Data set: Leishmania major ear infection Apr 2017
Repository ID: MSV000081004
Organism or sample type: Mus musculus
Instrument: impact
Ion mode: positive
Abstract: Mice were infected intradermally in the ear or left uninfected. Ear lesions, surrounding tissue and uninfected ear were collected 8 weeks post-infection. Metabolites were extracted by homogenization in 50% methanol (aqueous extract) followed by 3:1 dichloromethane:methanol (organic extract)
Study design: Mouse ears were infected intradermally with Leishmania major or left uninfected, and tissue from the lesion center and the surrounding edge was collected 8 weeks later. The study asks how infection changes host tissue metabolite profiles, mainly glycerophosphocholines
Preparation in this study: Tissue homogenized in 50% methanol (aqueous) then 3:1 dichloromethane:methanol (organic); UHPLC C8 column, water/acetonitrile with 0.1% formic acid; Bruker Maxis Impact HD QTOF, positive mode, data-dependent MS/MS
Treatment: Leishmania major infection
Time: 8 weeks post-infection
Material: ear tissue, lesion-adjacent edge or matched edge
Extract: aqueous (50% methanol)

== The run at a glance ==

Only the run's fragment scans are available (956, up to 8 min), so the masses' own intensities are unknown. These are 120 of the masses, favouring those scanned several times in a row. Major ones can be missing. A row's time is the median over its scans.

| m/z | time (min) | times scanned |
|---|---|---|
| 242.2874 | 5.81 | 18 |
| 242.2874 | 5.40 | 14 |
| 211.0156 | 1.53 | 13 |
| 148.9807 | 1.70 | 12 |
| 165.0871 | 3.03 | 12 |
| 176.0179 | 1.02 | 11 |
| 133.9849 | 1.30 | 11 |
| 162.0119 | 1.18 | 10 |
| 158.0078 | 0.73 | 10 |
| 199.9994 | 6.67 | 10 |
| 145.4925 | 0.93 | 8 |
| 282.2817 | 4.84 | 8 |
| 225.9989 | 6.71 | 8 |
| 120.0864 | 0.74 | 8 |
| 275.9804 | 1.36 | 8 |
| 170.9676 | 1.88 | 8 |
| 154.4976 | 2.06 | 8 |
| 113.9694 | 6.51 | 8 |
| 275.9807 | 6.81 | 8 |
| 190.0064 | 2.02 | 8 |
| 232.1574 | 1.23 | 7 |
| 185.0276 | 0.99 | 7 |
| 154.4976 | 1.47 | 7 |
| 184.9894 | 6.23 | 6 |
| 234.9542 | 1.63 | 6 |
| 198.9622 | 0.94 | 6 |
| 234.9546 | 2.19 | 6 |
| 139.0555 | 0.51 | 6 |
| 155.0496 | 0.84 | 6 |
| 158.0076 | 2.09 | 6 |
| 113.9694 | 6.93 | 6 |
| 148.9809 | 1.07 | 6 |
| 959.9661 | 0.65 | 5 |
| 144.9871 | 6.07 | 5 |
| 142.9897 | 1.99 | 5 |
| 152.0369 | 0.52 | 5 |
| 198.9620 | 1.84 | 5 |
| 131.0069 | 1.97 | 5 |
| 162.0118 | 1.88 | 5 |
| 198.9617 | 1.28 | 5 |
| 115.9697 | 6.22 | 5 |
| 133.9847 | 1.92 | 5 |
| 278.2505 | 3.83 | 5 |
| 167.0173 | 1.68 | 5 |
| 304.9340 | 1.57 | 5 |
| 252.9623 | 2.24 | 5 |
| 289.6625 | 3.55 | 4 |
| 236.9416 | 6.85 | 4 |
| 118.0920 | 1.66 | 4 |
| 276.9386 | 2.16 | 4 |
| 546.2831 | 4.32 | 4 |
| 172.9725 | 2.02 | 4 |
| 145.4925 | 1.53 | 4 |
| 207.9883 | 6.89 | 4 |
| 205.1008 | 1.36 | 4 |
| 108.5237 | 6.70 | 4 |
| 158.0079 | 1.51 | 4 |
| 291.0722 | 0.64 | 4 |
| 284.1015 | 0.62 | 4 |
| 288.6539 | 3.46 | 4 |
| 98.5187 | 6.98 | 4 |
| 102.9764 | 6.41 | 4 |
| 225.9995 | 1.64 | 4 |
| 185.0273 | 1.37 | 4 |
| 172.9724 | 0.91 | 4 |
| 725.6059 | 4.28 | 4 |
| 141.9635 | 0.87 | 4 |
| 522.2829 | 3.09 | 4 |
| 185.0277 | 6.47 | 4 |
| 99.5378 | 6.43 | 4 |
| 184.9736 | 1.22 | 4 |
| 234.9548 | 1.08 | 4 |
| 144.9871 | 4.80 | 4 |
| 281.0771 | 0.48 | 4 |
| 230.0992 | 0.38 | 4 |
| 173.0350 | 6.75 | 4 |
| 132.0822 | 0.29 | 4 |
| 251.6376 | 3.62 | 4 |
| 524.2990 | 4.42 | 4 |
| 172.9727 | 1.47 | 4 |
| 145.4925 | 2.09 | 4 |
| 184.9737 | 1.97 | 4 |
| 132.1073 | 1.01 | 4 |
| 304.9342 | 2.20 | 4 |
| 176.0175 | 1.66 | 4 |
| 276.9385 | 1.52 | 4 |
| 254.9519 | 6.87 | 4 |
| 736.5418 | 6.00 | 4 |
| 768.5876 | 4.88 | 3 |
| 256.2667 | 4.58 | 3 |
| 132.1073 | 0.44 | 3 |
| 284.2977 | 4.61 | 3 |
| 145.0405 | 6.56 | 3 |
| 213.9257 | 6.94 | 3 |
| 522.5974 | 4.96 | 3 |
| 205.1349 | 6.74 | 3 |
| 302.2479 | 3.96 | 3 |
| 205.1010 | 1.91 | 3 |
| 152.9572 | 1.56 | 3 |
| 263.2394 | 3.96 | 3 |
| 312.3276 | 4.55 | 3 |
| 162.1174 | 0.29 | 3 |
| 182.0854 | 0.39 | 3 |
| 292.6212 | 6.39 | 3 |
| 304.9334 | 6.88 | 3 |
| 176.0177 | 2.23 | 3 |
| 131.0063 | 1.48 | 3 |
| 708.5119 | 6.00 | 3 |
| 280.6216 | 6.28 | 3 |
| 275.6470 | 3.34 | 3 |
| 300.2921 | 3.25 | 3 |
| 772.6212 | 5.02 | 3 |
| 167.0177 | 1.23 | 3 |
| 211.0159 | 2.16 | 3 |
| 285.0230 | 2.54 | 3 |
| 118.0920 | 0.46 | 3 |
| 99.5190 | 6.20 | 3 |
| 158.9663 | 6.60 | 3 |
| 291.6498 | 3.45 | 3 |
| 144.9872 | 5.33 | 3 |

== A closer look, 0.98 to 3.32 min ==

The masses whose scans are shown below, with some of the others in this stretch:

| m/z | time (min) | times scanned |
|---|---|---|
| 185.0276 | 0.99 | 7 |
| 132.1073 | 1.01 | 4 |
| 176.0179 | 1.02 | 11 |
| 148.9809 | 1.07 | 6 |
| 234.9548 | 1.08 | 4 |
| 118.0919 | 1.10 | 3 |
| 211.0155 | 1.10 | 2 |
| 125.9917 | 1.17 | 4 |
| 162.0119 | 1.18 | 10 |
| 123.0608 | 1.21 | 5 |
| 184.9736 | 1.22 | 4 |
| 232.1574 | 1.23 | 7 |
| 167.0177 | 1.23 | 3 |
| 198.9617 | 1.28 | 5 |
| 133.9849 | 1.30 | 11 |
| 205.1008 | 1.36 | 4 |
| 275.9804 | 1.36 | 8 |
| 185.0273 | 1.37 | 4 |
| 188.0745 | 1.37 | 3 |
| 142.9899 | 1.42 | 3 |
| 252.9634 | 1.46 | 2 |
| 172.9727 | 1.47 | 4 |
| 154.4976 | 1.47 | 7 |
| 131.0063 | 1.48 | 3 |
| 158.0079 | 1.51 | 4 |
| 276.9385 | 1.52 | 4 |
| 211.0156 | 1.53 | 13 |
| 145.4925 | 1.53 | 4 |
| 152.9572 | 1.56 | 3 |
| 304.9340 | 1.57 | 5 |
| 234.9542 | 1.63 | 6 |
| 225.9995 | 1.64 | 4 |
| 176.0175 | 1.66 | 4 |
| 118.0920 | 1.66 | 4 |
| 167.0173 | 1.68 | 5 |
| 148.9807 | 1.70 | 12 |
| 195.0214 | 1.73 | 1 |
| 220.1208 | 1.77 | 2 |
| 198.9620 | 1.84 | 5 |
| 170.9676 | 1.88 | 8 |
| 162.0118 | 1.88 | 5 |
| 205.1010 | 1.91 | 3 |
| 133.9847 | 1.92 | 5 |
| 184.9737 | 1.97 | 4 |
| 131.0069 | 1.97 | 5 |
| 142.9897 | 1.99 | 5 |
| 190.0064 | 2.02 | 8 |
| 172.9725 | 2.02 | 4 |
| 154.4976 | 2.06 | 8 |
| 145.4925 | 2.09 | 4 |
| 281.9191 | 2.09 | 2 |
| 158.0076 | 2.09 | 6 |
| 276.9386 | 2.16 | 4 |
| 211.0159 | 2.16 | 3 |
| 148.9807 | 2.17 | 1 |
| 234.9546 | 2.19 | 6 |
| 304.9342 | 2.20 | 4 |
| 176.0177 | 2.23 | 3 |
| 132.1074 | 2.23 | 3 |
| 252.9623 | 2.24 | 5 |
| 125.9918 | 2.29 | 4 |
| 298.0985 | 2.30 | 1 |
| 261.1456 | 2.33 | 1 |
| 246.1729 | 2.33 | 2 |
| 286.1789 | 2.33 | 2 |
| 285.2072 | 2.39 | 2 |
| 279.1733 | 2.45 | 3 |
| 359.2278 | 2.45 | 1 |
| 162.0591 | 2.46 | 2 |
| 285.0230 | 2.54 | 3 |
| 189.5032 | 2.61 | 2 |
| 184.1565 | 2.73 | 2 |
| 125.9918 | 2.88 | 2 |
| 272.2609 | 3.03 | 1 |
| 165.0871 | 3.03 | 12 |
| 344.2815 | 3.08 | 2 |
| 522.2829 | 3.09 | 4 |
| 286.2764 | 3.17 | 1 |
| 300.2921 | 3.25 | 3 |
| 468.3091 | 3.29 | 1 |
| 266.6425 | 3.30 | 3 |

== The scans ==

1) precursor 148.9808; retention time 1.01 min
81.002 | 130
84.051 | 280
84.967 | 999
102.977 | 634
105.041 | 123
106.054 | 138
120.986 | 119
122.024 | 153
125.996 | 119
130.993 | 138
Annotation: Reads as inorganic or metal-containing ion. A better scan would help confirm this.

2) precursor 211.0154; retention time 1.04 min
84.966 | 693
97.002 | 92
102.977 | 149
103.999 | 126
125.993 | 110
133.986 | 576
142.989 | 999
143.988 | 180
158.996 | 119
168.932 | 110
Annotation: Reads as inorganic or metal-containing ion.

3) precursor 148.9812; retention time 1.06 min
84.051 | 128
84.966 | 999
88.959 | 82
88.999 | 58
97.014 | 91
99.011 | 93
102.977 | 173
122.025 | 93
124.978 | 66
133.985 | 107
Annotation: Reads as inorganic or metal-containing ion. A better scan would help confirm this.

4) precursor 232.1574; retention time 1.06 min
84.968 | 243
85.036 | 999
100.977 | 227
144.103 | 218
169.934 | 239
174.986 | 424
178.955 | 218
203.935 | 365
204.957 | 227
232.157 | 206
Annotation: Unassigned.

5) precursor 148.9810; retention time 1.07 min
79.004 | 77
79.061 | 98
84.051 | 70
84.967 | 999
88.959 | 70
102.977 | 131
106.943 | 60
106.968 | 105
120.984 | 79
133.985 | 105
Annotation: Reads as inorganic or metal-containing ion. A better scan would help confirm this.

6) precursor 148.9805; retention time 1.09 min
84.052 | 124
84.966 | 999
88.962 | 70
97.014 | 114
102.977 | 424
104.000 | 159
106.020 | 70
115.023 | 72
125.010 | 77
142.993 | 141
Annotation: Reads as inorganic or metal-containing ion. A better scan would help confirm this.

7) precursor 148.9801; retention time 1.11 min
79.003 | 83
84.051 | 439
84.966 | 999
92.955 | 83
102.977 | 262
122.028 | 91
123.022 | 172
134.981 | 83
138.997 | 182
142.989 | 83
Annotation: Reads as inorganic or metal-containing ion. A better scan would help confirm this.

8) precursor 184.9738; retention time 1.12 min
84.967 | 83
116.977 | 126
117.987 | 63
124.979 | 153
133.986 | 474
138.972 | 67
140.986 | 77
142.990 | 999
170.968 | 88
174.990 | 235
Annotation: Reads as inorganic or metal-containing ion.

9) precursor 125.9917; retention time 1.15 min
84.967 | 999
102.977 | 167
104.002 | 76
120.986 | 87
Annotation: Reads as inorganic or metal-containing ion.

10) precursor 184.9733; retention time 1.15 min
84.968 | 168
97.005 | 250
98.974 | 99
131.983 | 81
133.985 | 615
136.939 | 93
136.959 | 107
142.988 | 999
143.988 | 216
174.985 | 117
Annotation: Reads as inorganic or metal-containing ion. A better scan would help confirm this.

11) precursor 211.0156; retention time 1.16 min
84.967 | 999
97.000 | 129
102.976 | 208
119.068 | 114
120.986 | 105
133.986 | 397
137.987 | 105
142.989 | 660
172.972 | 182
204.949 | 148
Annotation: Reads as inorganic or metal-containing ion. A better scan would help confirm this.

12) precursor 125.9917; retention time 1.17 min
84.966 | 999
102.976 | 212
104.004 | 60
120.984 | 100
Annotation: Reads as inorganic or metal-containing ion.

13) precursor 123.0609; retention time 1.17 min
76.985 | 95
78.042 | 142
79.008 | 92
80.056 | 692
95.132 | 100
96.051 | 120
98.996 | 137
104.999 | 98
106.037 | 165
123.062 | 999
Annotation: Losses from the precursor: HCN to 96.051, HNCO to 80.056.

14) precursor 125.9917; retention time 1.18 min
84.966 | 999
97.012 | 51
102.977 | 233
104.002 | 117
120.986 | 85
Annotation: Reads as inorganic or metal-containing ion.

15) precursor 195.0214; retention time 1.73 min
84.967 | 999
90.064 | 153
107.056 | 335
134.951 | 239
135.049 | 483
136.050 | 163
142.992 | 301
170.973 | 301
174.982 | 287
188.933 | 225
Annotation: Unknown.

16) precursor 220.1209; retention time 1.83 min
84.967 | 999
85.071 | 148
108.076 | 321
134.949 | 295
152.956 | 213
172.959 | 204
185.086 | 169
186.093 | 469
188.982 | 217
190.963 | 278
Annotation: Losses from the precursor: H2O + NH3 to 185.086.

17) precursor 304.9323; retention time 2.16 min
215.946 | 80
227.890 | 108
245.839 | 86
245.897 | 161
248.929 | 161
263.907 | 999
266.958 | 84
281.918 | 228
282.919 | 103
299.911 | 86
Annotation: Reads as inorganic or metal-containing ion. A better scan would help confirm this.

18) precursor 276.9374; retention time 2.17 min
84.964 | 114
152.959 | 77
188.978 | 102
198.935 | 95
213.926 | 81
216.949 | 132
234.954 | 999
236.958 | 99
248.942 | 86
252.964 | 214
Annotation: Reads as inorganic or metal-containing ion.

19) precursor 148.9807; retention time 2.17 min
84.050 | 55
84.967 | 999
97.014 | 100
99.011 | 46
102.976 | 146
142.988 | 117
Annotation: Reads as inorganic or metal-containing ion. A better scan would help confirm this.

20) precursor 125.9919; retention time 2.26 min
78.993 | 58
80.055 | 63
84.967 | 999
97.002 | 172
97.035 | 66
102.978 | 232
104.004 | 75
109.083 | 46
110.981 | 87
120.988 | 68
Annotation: Reads as inorganic or metal-containing ion.

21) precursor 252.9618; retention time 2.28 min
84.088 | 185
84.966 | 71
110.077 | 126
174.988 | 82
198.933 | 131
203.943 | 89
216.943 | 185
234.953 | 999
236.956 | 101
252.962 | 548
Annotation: Reads as inorganic or metal-containing ion. A better scan would help confirm this.

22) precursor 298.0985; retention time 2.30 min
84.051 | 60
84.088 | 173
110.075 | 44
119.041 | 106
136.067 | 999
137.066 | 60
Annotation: Tentative composition C11H16N5O3S+. A better scan would help confirm this.
Ranked candidates for C11H15N5O3S [M+H]+:
- 5'-methylthioadenosine, CSCC1OC(n2cnc3c(N)ncnc32)C(O)C1O (0.14)
- not listed (0.86)

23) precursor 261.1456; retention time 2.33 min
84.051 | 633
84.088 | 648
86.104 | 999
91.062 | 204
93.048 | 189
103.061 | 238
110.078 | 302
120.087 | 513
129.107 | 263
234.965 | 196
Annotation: Tentative composition C11H21N2O5+. This spectrum alone may not be enough to confirm it. Much of the strong signal is not assigned to this ion.

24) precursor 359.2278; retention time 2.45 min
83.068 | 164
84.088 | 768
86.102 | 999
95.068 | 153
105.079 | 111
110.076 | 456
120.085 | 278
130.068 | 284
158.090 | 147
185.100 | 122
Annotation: Tentative composition C16H31N4O5+. This spectrum alone may not be enough to confirm it. Much of the strong signal is not assigned to this ion.

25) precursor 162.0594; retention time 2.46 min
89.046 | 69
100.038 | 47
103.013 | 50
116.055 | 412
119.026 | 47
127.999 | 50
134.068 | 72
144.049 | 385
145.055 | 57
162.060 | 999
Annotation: Losses from the precursor: H2O to 144.049, CH2O2 to 116.055. Composition C6H12NO2S+; not identified further. A better scan would help confirm this.

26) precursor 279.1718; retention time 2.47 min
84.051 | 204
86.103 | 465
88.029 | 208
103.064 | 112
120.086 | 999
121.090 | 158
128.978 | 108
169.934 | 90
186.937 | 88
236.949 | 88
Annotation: Tentative composition C15H23N2O3+. Much of the strong signal is not assigned to this ion.

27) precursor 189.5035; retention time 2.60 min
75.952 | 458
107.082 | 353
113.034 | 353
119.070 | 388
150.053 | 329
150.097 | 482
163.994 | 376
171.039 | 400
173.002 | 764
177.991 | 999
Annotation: Unknown.

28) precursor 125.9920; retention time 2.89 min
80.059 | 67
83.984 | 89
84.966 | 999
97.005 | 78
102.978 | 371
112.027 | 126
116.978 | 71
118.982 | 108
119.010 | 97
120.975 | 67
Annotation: Reads as inorganic or metal-containing ion. A better scan would help confirm this.

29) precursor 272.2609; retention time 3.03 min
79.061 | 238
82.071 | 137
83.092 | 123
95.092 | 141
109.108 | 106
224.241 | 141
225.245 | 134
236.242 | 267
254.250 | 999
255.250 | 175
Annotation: Losses from the precursor: H2O to 254.250, 2 H2O to 236.242.

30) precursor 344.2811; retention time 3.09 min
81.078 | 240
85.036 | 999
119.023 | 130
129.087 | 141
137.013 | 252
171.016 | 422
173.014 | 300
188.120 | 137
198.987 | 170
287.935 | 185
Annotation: Tentative composition C19H38NO4+. A better scan would help confirm this. Much of the strong signal is not assigned to this ion.

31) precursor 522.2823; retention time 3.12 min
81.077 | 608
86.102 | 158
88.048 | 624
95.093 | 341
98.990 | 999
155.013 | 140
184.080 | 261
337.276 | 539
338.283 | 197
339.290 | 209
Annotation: Peaks explained: 339.290 C21H39O3+, 337.276 C21H37O3+. Tentative composition C24H45NO9P+. Much of the strong signal is not assigned to this ion.

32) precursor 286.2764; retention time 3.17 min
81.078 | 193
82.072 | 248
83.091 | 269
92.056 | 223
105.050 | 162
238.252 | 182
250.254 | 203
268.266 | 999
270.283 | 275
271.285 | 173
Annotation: Losses from the precursor: H2O to 268.266. Tentative composition C17H36NO2+. A better scan would help confirm this. Much of the strong signal is not assigned to this ion.

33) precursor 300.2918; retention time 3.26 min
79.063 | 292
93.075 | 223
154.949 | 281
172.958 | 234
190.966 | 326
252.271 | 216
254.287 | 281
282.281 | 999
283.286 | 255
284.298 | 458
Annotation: Losses from the precursor: H2O to 282.281, CH2O2 to 254.287. Fragments: 282.281 C18H36NO+, 254.287 C17H36N+. Tentative composition C18H38NO2+. Much of the strong signal is not assigned to this ion.

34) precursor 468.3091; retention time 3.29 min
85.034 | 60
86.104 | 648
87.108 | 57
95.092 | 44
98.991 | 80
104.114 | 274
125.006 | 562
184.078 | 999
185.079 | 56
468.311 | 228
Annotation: Composition C22H47NO7P+; not identified further. Much of the strong signal is not assigned to this ion.

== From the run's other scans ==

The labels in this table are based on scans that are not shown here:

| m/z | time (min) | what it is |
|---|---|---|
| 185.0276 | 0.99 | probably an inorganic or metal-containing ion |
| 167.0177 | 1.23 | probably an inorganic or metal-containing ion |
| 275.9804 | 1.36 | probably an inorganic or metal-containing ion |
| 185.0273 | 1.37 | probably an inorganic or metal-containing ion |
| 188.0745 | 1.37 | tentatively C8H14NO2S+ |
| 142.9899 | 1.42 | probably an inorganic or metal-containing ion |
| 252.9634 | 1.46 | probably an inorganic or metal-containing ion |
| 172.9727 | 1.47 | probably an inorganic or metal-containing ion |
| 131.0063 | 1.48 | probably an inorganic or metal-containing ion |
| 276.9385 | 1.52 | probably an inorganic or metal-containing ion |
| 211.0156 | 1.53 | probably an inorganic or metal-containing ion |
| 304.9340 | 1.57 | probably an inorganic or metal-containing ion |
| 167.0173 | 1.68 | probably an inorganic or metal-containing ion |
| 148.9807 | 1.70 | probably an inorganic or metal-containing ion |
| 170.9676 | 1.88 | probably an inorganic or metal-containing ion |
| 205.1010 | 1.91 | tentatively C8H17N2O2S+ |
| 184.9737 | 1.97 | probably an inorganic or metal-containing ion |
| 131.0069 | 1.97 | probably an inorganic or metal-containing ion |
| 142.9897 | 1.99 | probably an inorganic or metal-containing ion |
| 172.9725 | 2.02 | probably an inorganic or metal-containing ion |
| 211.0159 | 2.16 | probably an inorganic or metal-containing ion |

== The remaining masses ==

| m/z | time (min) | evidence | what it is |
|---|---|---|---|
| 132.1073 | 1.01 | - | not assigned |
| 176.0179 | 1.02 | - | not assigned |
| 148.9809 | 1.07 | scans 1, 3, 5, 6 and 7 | probably an inorganic or metal-containing ion |
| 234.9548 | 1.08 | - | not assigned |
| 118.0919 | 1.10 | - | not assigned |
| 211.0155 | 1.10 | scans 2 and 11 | probably an inorganic or metal-containing ion |
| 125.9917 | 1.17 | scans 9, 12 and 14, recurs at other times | probably an inorganic or metal-containing ion (perhaps background, or a peak's tail) |
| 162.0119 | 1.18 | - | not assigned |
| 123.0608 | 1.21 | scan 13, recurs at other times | not assigned (perhaps background, or a peak's tail) |
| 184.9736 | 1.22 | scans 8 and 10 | probably an inorganic or metal-containing ion |
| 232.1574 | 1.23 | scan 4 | not assigned |
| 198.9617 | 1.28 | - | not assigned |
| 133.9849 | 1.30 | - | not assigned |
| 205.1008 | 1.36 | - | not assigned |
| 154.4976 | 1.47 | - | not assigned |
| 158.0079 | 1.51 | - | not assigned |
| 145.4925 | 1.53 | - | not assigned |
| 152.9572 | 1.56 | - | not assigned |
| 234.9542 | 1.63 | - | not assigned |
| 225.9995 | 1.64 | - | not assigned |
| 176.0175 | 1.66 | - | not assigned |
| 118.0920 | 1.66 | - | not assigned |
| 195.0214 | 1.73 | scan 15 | not assigned |
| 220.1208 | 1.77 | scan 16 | not assigned |
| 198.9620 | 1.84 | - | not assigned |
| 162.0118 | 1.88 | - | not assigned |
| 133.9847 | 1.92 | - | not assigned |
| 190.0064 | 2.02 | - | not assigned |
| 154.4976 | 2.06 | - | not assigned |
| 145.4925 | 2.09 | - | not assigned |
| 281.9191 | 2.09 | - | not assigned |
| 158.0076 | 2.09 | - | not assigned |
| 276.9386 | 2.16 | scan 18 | probably an inorganic or metal-containing ion |
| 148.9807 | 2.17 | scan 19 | probably an inorganic or metal-containing ion |
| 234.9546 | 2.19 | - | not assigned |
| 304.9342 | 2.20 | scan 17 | probably an inorganic or metal-containing ion |
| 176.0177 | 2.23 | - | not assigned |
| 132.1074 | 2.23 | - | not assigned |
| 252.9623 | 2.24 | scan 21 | probably an inorganic or metal-containing ion |
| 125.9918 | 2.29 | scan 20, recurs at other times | probably an inorganic or metal-containing ion (perhaps background, or a peak's tail) |
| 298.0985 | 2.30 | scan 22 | tentatively C11H16N5O3S+ |
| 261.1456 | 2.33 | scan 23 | tentatively C11H21N2O5+ (the spectrum may be mixed) |
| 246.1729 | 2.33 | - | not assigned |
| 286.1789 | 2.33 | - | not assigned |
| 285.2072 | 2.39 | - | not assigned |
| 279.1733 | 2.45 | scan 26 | tentatively C15H23N2O3+ (the spectrum may be mixed) |
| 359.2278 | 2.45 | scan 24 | tentatively C16H31N4O5+ (the spectrum may be mixed) |
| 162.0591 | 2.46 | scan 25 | probably C6H12NO2S+ |
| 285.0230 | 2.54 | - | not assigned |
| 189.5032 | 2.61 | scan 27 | not assigned |
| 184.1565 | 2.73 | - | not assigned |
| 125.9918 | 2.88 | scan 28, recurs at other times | probably an inorganic or metal-containing ion (perhaps background, or a peak's tail) |
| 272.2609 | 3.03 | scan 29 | not assigned |
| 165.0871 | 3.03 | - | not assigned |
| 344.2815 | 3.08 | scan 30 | tentatively C19H38NO4+ (the spectrum may be mixed) |
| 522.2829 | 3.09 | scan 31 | tentatively C24H45NO9P+ (the spectrum may be mixed) |
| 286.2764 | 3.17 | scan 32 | tentatively C17H36NO2+ (the spectrum may be mixed) |
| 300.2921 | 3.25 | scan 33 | tentatively C18H38NO2+ (the spectrum may be mixed) |
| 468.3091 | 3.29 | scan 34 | probably C22H47NO7P+ (the spectrum may be mixed) |
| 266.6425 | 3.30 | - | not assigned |